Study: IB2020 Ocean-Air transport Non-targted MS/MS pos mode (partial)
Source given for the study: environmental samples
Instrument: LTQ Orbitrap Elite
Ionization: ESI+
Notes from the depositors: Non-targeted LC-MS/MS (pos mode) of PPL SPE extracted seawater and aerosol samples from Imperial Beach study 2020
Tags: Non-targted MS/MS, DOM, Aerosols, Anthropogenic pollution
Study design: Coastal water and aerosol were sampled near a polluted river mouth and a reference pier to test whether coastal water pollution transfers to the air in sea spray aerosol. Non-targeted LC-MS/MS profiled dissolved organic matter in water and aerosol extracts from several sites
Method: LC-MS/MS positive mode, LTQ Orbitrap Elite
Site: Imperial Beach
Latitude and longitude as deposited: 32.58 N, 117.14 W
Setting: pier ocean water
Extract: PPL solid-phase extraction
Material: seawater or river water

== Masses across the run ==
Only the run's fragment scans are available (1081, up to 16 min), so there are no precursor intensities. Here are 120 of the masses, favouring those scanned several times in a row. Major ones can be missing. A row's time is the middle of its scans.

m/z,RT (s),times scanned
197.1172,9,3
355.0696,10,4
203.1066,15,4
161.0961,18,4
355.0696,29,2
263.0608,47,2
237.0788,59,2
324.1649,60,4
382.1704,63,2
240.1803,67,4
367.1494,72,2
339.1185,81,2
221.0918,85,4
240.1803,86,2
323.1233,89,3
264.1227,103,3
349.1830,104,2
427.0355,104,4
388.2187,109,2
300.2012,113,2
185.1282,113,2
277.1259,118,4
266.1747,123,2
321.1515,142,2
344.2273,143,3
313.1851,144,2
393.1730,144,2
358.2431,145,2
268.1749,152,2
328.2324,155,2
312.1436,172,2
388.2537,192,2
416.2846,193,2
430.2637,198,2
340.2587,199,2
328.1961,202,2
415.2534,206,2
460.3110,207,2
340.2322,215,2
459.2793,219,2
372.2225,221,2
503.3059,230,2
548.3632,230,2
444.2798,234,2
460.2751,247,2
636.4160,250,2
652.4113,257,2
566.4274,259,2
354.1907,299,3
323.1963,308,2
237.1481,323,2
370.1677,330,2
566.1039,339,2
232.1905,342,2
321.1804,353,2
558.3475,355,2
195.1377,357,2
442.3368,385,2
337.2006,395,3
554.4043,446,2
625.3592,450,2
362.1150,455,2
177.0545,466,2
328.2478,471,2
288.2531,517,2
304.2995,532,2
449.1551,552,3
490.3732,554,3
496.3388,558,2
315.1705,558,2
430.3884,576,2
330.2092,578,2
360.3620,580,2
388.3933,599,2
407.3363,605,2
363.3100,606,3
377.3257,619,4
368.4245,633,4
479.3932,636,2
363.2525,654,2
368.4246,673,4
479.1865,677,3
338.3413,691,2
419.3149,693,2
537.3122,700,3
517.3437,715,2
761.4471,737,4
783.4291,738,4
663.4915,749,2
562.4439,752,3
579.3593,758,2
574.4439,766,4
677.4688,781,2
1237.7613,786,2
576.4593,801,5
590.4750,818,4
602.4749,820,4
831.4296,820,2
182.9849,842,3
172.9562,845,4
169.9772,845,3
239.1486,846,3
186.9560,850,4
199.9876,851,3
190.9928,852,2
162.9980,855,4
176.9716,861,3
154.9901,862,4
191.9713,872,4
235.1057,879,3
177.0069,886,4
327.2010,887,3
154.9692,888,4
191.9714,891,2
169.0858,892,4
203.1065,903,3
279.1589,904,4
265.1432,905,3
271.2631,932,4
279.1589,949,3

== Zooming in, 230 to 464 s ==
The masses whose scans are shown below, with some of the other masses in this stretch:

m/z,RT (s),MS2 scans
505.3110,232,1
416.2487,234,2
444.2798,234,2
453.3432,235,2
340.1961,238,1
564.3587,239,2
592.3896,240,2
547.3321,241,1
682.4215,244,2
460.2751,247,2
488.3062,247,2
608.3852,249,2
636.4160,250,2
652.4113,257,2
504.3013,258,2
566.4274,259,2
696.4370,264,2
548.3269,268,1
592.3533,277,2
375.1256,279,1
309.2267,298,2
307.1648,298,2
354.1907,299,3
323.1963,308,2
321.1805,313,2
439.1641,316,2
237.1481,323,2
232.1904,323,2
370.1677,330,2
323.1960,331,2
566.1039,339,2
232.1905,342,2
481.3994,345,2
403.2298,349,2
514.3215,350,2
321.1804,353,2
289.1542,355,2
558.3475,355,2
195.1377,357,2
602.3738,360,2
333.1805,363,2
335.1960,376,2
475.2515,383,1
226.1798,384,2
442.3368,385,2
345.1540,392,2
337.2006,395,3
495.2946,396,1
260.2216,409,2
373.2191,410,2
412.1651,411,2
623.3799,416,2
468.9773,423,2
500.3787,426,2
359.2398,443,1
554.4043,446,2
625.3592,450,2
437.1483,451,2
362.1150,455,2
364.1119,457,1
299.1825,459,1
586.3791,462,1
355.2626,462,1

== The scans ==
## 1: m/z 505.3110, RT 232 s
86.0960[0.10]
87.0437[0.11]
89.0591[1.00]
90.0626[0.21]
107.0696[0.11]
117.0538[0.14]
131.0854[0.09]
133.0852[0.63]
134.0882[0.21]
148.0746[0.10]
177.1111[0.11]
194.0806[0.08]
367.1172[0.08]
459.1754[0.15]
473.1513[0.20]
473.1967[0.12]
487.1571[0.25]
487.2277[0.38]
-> Fragments with one fitting formula: 133.0852 C6H13O3+, 131.0854 C10H11+, 117.0538 C5H9O3+, 107.0696 C4H11O3+, 89.0591 C4H9O2+, 87.0437 C4H7O2+, 86.0960 C5H12N+. Often a marker: 133.0852 (polyethylene glycol unit), 89.0591 (polyethylene glycol unit); isomers are possible.

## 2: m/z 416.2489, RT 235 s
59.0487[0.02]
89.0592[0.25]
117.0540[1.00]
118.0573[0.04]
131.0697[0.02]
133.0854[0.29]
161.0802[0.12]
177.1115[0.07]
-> Likely COC(=O)COCCOCCOCCOCCOCCOCCOCCO (C17H34O10, [M+NH4]+). Class: Carboxylic acids and derivatives.
Peak formulas, by exact mass:
  m/z 177.1115 C8H17O4+ (*CCOCCOCCOCCO)
  m/z 161.0802 C7H13O4+
  m/z 133.0854 C6H13O3+ (*CCOCCOCCO)
  m/z 117.0540 C5H9O3+
  m/z 89.0592 C4H9O2+ (*CCOCCO)
Chance of each structure for C17H34O10 [M+NH4]+:
  COC(=O)COCCOCCOCCOCCOCCOCCOCCO, p=70%
  O=C(O)CCOCCOCCOCCOCCOCCOCCOCCO, p=4%
  not listed, p=26%

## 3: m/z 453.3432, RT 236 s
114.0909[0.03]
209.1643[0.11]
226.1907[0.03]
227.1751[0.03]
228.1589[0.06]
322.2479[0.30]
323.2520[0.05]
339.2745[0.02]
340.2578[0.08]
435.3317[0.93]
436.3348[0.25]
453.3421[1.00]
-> Tentatively O=C1CCCCCNC(=O)CCCCCNC(=O)CCCCCNC(=O)CCCCCN1 (C24H44N4O4, [M+H]+). Class: Lactams.
Peak formulas, by exact mass:
  m/z 453.3421 C24H45N4O4+ precursor
  m/z 435.3317 C24H43N4O3+ loss of H2O
  m/z 340.2578 C18H34N3O3+
  m/z 322.2479 C18H32N3O2+
  m/z 228.1589 C12H22NO3+
  m/z 209.1643 C12H21N2O+
Chance of each structure for C24H44N4O4 [M+H]+:
  O=C1CCCCCNC(=O)CCCCCNC(=O)CCCCCNC(=O)CCCCCN1, p=65%
  not listed, p=35%

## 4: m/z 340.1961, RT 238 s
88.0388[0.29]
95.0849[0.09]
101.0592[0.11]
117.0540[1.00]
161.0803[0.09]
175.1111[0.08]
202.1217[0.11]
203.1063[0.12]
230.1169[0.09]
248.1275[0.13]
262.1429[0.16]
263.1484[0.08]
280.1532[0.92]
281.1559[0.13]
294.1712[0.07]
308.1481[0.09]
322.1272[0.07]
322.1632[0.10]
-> Tentative composition C14H30NO8+. A better scan would help confirm this.

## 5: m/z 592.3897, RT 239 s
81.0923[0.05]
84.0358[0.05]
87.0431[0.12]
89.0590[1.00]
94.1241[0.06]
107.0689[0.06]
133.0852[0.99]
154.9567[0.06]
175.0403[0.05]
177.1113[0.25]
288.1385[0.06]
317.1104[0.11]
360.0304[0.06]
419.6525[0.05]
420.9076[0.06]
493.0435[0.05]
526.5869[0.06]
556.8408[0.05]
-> Tentative composition C26H58NO13+. Class: Organooxygen compounds.
Peak formulas, by exact mass:
  m/z 177.1113 C8H17O4+
  m/z 133.0852 C6H13O3+
  m/z 107.0689 C4H11O3+
  m/z 89.0590 C4H9O2+
  m/z 87.0431 C4H7O2+
Chance of each structure for C26H54O13 [M+NH4]+:
  CCOCCOCCOCCOCCOCCOCCOCCOCCOCCOCCOCCOCCO, p=17%
  OCCOCCOCCOCCOCCOCCCCOCCOCCOCCOCCOCCOCCO, p=5%
  not listed, p=78%

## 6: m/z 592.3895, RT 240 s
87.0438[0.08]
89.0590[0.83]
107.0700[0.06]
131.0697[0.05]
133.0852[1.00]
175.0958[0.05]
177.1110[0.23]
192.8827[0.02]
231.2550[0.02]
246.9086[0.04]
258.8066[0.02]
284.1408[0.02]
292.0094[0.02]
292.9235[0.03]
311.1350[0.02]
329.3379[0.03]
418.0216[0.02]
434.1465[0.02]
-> C26H58NO13+; most likely C26H54O13 as [M+NH4]+. No structure assigned. Class: Organooxygen compounds.
Peak formulas, by exact mass:
  m/z 177.1110 C8H17O4+
  m/z 175.0958 C8H15O4+
  m/z 133.0852 C6H13O3+
  m/z 131.0697 C6H11O3+
  m/z 107.0700 C4H11O3+
  m/z 89.0590 C4H9O2+
  m/z 87.0438 C4H7O2+
Chance of each structure for C26H54O13 [M+NH4]+:
  CCOCCOCCOCCOCCOCCOCCOCCOCCOCCOCCOCCOCCO, p=43%
  OCCOCCOCCOCCOCCOCCCCOCCOCCOCCOCCOCCOCCO, p=5%
  not listed, p=52%

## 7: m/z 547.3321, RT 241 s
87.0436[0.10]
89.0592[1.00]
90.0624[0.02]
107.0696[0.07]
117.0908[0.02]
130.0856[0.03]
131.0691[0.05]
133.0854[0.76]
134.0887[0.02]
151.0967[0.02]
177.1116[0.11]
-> Likely dodecaethylene glycol, OCCOCCOCCOCCOCCOCCOCCOCCOCCOCCOCCOCCO (C24H50O13, [M+H]+). Class: Organooxygen compounds.
Peak formulas, by exact mass:
  m/z 177.1116 C8H17O4+ (*CCOCCOCCOCCO)
  m/z 133.0854 C6H13O3+ (*CCOCCOCCO)
  m/z 131.0691 C6H11O3+
  m/z 107.0696 C4H11O3+ (*OCCOCCO)
  m/z 89.0592 C4H9O2+ (*CCOCCO)
  m/z 87.0436 C4H7O2+
Chance of each structure for C24H50O13 [M+H]+:
  dodecaethylene glycol, OCCOCCOCCOCCOCCOCCOCCOCCOCCOCCOCCOCCO, p=84%
  not listed, p=16%

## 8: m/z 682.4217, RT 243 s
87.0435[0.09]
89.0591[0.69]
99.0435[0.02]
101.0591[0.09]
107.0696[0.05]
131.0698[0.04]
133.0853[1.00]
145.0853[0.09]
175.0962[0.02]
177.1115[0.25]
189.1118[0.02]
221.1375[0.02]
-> C29H64NO16+; most likely C29H60O16 as [M+NH4]+. No structure assigned.
Peak formulas, by exact mass:
  m/z 177.1115 C8H17O4+
  m/z 145.0853 C7H13O3+
  m/z 133.0853 C6H13O3+
  m/z 131.0698 C6H11O3+
  m/z 107.0696 C4H11O3+
  m/z 101.0591 C5H9O2+
  m/z 89.0591 C4H9O2+
  m/z 87.0435 C4H7O2+
Chance of each structure for C29H60O16 [M+NH4]+:
  OCCOCCOCCOCCOCCOCCOCCOCC(O)COCCOCCOCCOCCOCCOCCO (in silico), p=9%
  COC(O)COCCOCCOCCOCCOCCOCCOCCOCCOCCOCCOCCOCCOCCO, p=5%
  OCCOCCOCCOCCOCCOCCOCC(O)CC(O)COCCOCCOCCOCCOCCOCCO (in silico), p=3%
  not listed, p=83%

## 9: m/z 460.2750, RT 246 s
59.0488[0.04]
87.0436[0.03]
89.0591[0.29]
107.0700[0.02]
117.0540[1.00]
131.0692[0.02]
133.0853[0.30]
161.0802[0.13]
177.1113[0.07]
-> Likely COC(=O)COCCOCCOCCOCCOCCOCCOCCOCCO (C19H38O11, [M+NH4]+). Class: Carboxylic acids and derivatives.
Peak formulas, by exact mass:
  m/z 177.1113 C8H17O4+ (*CCOCCOCCOCCO)
  m/z 161.0802 C7H13O4+
  m/z 133.0853 C6H13O3+ (*CCOCCOCCO)
  m/z 117.0540 C5H9O3+
  m/z 89.0591 C4H9O2+ (*CCOCCO)
Chance of each structure for C19H38O11 [M+NH4]+:
  COC(=O)COCCOCCOCCOCCOCCOCCOCCOCCO, p=74%
  O=C(O)CCOCCOCCOCCOCCOCCOCCOCCOCCO, p=5%
  not listed, p=21%

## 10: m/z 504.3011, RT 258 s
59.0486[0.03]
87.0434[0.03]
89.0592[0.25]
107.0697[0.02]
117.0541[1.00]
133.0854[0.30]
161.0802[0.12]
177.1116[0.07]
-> Likely COC(=O)COCCOCCOCCOCCOCCOCCOCCOCCOCCO (C21H42O12, [M+NH4]+). Class: Carboxylic acids and derivatives.
Peak formulas, by exact mass:
  m/z 177.1116 C8H17O4+ (*CCOCCOCCOCCO)
  m/z 161.0802 C7H13O4+
  m/z 133.0854 C6H13O3+ (*CCOCCOCCO)
  m/z 117.0541 C5H9O3+
  m/z 89.0592 C4H9O2+ (*CCOCCO)
Chance of each structure for C21H42O12 [M+NH4]+:
  COC(=O)COCCOCCOCCOCCOCCOCCOCCOCCOCCO, p=79%
  not listed, p=21%

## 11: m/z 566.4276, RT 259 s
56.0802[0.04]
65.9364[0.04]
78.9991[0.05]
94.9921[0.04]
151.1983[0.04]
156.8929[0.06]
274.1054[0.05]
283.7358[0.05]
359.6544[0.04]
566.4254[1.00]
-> Tentative composition C30H56N5O5+. A better scan would help confirm this.

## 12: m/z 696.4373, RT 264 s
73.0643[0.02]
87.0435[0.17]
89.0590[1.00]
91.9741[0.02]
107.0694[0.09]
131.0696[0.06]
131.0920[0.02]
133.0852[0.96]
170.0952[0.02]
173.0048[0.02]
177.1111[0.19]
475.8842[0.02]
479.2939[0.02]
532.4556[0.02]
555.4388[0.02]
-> Likely HO-PEG15-OH, OCCOCCOCCOCCOCCOCCOCCOCCOCCOCCOCCOCCOCCOCCOCCO (C30H62O16, [M+NH4]+).
Peak formulas, by exact mass:
  m/z 177.1111 C8H17O4+ (*CCOCCOCCOCCO)
  m/z 133.0852 C6H13O3+ (*CCOCCOCCO)
  m/z 131.0696 C6H11O3+
  m/z 107.0694 C4H11O3+ (*OCCOCCO)
  m/z 89.0590 C4H9O2+ (*CCOCCO)
  m/z 87.0435 C4H7O2+
Chance of each structure for C30H62O16 [M+NH4]+:
  HO-PEG15-OH, OCCOCCOCCOCCOCCOCCOCCOCCOCCOCCOCCOCCOCCOCCOCCO, p=88%
  not listed, p=12%

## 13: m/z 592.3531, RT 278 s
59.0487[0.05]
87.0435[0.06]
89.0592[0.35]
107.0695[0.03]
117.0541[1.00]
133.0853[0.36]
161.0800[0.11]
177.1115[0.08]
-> Likely COC(=O)COCCOCCOCCOCCOCCOCCOCCOCCOCCOCCOCCO (C25H50O14, [M+NH4]+). Class: Carboxylic acids and derivatives.
Peak formulas, by exact mass:
  m/z 177.1115 C8H17O4+ (*CCOCCOCCOCCO)
  m/z 161.0800 C7H13O4+
  m/z 133.0853 C6H13O3+ (*CCOCCOCCO)
  m/z 117.0541 C5H9O3+
  m/z 89.0592 C4H9O2+ (*CCOCCO)
  m/z 87.0435 C4H7O2+
  m/z 59.0487 C3H7O+
Chance of each structure for C25H50O14 [M+NH4]+:
  COC(=O)COCCOCCOCCOCCOCCOCCOCCOCCOCCOCCOCCO, p=74%
  not listed, p=26%

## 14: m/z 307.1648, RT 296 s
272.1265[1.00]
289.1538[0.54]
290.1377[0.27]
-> C16H23N2O4+; most likely C16H22N2O4 as [M+H]+. No structure assigned.
Peak formulas, by exact mass:
  m/z 290.1377 C16H20NO4+ loss of NH3
  m/z 289.1538 C16H21N2O3+ loss of H2O
  m/z 272.1265 C16H18NO3+ loss of H2O + NH3

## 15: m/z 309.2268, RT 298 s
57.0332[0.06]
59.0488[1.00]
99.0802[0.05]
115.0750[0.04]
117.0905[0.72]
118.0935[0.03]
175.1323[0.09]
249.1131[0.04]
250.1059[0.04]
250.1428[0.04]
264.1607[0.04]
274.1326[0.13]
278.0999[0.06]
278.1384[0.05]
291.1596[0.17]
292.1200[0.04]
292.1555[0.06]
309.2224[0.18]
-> Tentatively PPG (5), CC(O)COC(C)COC(C)COC(C)COC(C)CO or a related isomer (C15H32O6, [M+H]+). A better scan would help confirm this.
Peak formulas, by exact mass:
  m/z 309.2224 C15H33O6+ precursor
  m/z 175.1323 C9H19O3+
  m/z 117.0905 C6H13O2+
  m/z 115.0750 C6H11O2+
  m/z 99.0802 C6H11O+
  m/z 59.0488 C3H7O+
  m/z 57.0332 C3H5O+
Chance of each structure for C15H32O6 [M+H]+:
  PPG (5), CC(O)COC(C)COC(C)COC(C)COC(C)CO, p=41%
  CC(O)COC(C)COCC(C)OCC(C)OCC(C)O, p=8%
  not listed, p=51%

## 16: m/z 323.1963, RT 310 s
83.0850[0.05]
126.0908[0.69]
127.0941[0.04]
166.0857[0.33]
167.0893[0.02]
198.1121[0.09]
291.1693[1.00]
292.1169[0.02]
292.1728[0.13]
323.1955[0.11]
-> C17H27N2O4+; most likely C17H26N2O4 as [M+H]+. No structure assigned.
Peak formulas, by exact mass:
  m/z 323.1955 C17H27N2O4+ precursor
  m/z 291.1693 C16H23N2O3+ loss of CH4O
  m/z 198.1121 C10H16NO3+
  m/z 166.0857 C9H12NO2+
  m/z 126.0908 C7H12NO+
  m/z 83.0850 C6H11+

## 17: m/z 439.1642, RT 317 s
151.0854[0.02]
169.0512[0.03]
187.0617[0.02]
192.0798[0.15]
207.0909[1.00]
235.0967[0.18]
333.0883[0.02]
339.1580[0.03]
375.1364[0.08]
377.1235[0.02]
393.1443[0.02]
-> C22H24ClN6O2+; most likely C22H23ClN6O2 as [M+H]+. No structure assigned. Class: Azoles.
Peak formulas, by exact mass:
  m/z 235.0967 C14H11N4+
  m/z 207.0909 C14H11N2+
  m/z 192.0798 C14H10N+
Chance of each structure for C22H23ClN6O2 [M+H]+:
  CCCC(O)c1nc(Cl)c(CO)n1Cc1ccc(-c2ccccc2-c2nn[nH]n2)cc1, p=18%
  CC(O)CCc1nc(Cl)c(CO)n1Cc1ccc(-c2ccccc2-c2nn[nH]n2)cc1, p=13%
  CCCCc1nc(Cl)c(C(O)O)n1Cc1ccc(-c2ccccc2-c2nn[nH]n2)cc1, p=6%
  not listed, p=63%

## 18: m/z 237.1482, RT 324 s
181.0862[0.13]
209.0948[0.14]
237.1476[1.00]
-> The ion is C14H21O3+. A better scan would help confirm this.

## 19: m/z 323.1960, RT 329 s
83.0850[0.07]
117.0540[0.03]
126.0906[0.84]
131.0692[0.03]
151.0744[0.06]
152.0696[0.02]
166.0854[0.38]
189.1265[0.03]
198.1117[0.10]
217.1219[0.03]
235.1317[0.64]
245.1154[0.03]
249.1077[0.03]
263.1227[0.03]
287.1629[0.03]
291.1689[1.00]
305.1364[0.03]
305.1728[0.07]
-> C17H27N2O4+; most likely C17H26N2O4 as [M+H]+. No structure assigned.
Peak formulas, by exact mass:
  m/z 291.1689 C16H23N2O3+ loss of CH4O
  m/z 235.1317 C14H19O3+ loss of C3H8N2O
  m/z 198.1117 C10H16NO3+
  m/z 166.0854 C9H12NO2+
  m/z 151.0744 C9H11O2+
  m/z 126.0906 C7H12NO+
  m/z 83.0850 C6H11+

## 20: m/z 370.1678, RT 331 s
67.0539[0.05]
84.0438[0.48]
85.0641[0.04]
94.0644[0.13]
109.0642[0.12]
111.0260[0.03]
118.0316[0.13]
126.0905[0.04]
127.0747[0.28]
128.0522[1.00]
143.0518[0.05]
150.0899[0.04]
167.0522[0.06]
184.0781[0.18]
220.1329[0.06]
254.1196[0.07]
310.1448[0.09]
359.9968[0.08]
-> C18H28NO5S+; most likely C18H27NO5S as [M+H]+. No structure assigned.
Peak formulas, by exact mass:
  m/z 310.1448 C16H24NO3S+ loss of C2H4O2
  m/z 254.1196 C13H20NO2S+
  m/z 220.1329 C13H18NO2+
  m/z 184.0781 C9H14NOS+
  m/z 167.0522 C9H11OS+
  m/z 143.0518 C7H11OS+
  m/z 128.0522 C6H10NS+
  m/z 127.0747 C7H11O2+
  m/z 126.0905 C7H12NO+
  m/z 118.0316 C4H8NOS+
  m/z 109.0642 C7H9O+
  m/z 94.0644 C6H8N+
  m/z 85.0641 C5H9O+
  m/z 84.0438 C4H6NO+
  m/z 67.0539 C5H7+

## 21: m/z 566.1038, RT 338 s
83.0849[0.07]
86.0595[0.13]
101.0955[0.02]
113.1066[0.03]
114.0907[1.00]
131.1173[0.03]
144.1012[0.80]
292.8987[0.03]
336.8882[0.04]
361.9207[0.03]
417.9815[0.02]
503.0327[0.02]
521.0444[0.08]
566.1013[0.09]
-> Fragments with one fitting formula: 144.1012 C7H14NO2+, 114.0907 C6H12NO+, 86.0595 C4H8NO+, 83.0849 C6H11+.

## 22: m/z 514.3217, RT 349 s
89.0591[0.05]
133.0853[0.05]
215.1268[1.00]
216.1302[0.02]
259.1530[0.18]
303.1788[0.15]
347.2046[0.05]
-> C23H48NO11+; most likely C23H44O11 as [M+NH4]+. No structure assigned.
Peak formulas, by exact mass:
  m/z 259.1530 C13H23O5+
  m/z 215.1268 C11H19O4+
  m/z 133.0853 C6H13O3+
  m/z 89.0591 C4H9O2+
Chance of each structure for C23H44O11 [M+NH4]+:
  O=C(O)CCCCCCCC(=O)OCCOCCOCCOCCOCCOCCOCCO (in silico), p=15%
  O=C(CCCCCCCC(=O)OCCOCCOCCOCCO)OCCOCCOCCO (in silico), p=7%
  not listed, p=78%

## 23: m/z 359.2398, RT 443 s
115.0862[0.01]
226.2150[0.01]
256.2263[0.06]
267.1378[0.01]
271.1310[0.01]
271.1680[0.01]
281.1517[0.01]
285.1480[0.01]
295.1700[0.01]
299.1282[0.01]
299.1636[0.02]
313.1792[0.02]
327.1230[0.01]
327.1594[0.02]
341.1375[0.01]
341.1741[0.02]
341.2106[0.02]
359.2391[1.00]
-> Fragments with one fitting formula: 115.0862 C5H11N2O+.

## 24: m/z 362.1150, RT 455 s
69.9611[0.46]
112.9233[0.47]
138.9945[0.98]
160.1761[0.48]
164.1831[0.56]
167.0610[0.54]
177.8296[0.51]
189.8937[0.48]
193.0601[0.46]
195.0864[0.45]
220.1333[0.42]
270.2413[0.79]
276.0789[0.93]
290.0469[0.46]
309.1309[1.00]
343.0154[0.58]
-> Tentative composition C19H21ClNO4+.

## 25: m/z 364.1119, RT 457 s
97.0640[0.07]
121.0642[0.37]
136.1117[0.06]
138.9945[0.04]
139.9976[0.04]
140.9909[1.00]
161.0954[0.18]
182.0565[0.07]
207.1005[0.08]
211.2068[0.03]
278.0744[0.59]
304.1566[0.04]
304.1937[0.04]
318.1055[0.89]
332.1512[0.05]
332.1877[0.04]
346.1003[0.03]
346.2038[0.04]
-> Tentative composition C19H21ClNO4+. What was isolated is the M+2 isotope of that ion.

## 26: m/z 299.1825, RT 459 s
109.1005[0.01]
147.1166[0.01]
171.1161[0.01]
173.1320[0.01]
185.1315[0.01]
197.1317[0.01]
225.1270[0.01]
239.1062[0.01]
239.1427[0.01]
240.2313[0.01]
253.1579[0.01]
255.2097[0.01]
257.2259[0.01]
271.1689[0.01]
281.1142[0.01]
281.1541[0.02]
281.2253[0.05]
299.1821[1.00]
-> Fragments with one fitting formula: 173.1320 C13H17+, 171.1161 C13H15+, 147.1166 C11H15+, 109.1005 C8H13+.

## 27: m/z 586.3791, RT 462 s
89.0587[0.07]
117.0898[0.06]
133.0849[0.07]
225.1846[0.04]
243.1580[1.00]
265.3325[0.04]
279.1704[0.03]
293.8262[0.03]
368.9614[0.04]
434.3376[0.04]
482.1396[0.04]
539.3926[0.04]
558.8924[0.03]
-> C27H56NO12+; most likely C27H52O12 as [M+NH4]+. No structure assigned.
Peak formulas, by exact mass:
  m/z 243.1580 C13H23O4+
  m/z 133.0849 C6H13O3+
  m/z 117.0898 C6H13O2+
  m/z 89.0587 C4H9O2+

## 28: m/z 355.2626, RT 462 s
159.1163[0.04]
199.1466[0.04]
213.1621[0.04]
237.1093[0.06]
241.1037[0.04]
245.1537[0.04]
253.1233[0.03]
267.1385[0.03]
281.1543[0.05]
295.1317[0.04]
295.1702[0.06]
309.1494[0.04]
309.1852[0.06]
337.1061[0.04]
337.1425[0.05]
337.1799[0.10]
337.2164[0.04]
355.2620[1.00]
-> Tentative composition C24H35O2+. A better scan would help confirm this.

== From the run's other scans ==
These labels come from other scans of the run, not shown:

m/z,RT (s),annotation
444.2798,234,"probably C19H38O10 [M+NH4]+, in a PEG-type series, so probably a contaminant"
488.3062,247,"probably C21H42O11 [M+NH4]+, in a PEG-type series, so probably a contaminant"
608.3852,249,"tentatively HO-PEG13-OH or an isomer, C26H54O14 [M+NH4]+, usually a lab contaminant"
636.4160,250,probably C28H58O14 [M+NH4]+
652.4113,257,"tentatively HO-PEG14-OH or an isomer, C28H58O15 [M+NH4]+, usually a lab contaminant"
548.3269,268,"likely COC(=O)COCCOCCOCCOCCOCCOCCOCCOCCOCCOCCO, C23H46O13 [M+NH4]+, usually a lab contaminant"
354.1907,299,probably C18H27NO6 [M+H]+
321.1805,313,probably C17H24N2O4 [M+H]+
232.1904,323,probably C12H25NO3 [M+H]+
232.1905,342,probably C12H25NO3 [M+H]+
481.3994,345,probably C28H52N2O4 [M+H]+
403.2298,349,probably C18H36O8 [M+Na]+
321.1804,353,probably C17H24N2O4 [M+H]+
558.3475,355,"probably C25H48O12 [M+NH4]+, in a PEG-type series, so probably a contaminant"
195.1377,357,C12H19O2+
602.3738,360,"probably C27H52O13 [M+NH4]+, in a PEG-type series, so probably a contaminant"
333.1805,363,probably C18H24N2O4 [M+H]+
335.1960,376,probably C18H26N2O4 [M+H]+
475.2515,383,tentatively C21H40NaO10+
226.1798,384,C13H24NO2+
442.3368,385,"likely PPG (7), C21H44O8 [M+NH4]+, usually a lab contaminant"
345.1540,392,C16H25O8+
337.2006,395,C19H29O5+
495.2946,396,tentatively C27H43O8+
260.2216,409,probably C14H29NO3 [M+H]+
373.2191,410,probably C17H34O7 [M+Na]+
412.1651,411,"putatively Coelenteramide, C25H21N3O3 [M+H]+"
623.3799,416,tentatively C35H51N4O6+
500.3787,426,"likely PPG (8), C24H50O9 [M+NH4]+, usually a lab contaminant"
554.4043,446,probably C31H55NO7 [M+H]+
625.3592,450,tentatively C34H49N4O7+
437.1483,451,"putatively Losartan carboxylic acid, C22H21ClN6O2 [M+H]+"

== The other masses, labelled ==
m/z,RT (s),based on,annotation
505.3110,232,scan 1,not assigned
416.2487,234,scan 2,"likely COC(=O)COCCOCCOCCOCCOCCOCCOCCO, C17H34O10 [M+NH4]+, usually a lab contaminant"
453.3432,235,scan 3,"tentatively O=C1CCCCCNC(=O)CCCCCNC(=O)CCCCCNC(=O)CCCCCN1, C24H44N4O4 [M+H]+, usually a lab contaminant"
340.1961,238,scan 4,tentatively C14H30NO8+
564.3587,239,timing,"probably [M+NH4]+ of the molecule that gives 547.3321 (likely dodecaethylene glycol), usually a lab contaminant"
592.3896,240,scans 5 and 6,probably C26H54O13 [M+NH4]+
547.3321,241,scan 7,"likely dodecaethylene glycol, C24H50O13 [M+H]+, usually a lab contaminant"
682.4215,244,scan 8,probably C29H60O16 [M+NH4]+
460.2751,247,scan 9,"likely COC(=O)COCCOCCOCCOCCOCCOCCOCCOCCO, C19H38O11 [M+NH4]+, usually a lab contaminant"
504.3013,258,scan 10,"likely COC(=O)COCCOCCOCCOCCOCCOCCOCCOCCOCCO, C21H42O12 [M+NH4]+, usually a lab contaminant"
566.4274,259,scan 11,tentatively C30H56N5O5+
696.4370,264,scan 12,"likely HO-PEG15-OH, C30H62O16 [M+NH4]+, usually a lab contaminant"
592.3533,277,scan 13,"likely COC(=O)COCCOCCOCCOCCOCCOCCOCCOCCOCCOCCOCCO, C25H50O14 [M+NH4]+, usually a lab contaminant"
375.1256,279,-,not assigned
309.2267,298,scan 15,"tentatively PPG (5) or an isomer, C15H32O6 [M+H]+, usually a lab contaminant"
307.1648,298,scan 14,probably C16H22N2O4 [M+H]+
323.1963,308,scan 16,probably C17H26N2O4 [M+H]+
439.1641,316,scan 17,probably C22H23ClN6O2 [M+H]+
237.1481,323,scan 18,probably C14H21O3+
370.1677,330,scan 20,probably C18H27NO5S [M+H]+
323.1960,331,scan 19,probably C17H26N2O4 [M+H]+
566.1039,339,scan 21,not assigned
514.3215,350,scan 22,"probably C23H44O11 [M+NH4]+, in a PEG-type series, so probably a contaminant"
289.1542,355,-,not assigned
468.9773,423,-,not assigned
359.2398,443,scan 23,not assigned
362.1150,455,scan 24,tentatively C19H21ClNO4+
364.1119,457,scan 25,perhaps an isotope peak of C19H21ClNO4+
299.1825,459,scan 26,not assigned
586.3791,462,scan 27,probably C27H52O12 [M+NH4]+
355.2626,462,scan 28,tentatively C24H35O2+

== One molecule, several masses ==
- At 241 s, 2 masses probably come from one molecule, likely dodecaethylene glycol (C24H50O13), usually a lab contaminant: 547.3321 [M+H]+ and 564.3587 [M+NH4]+.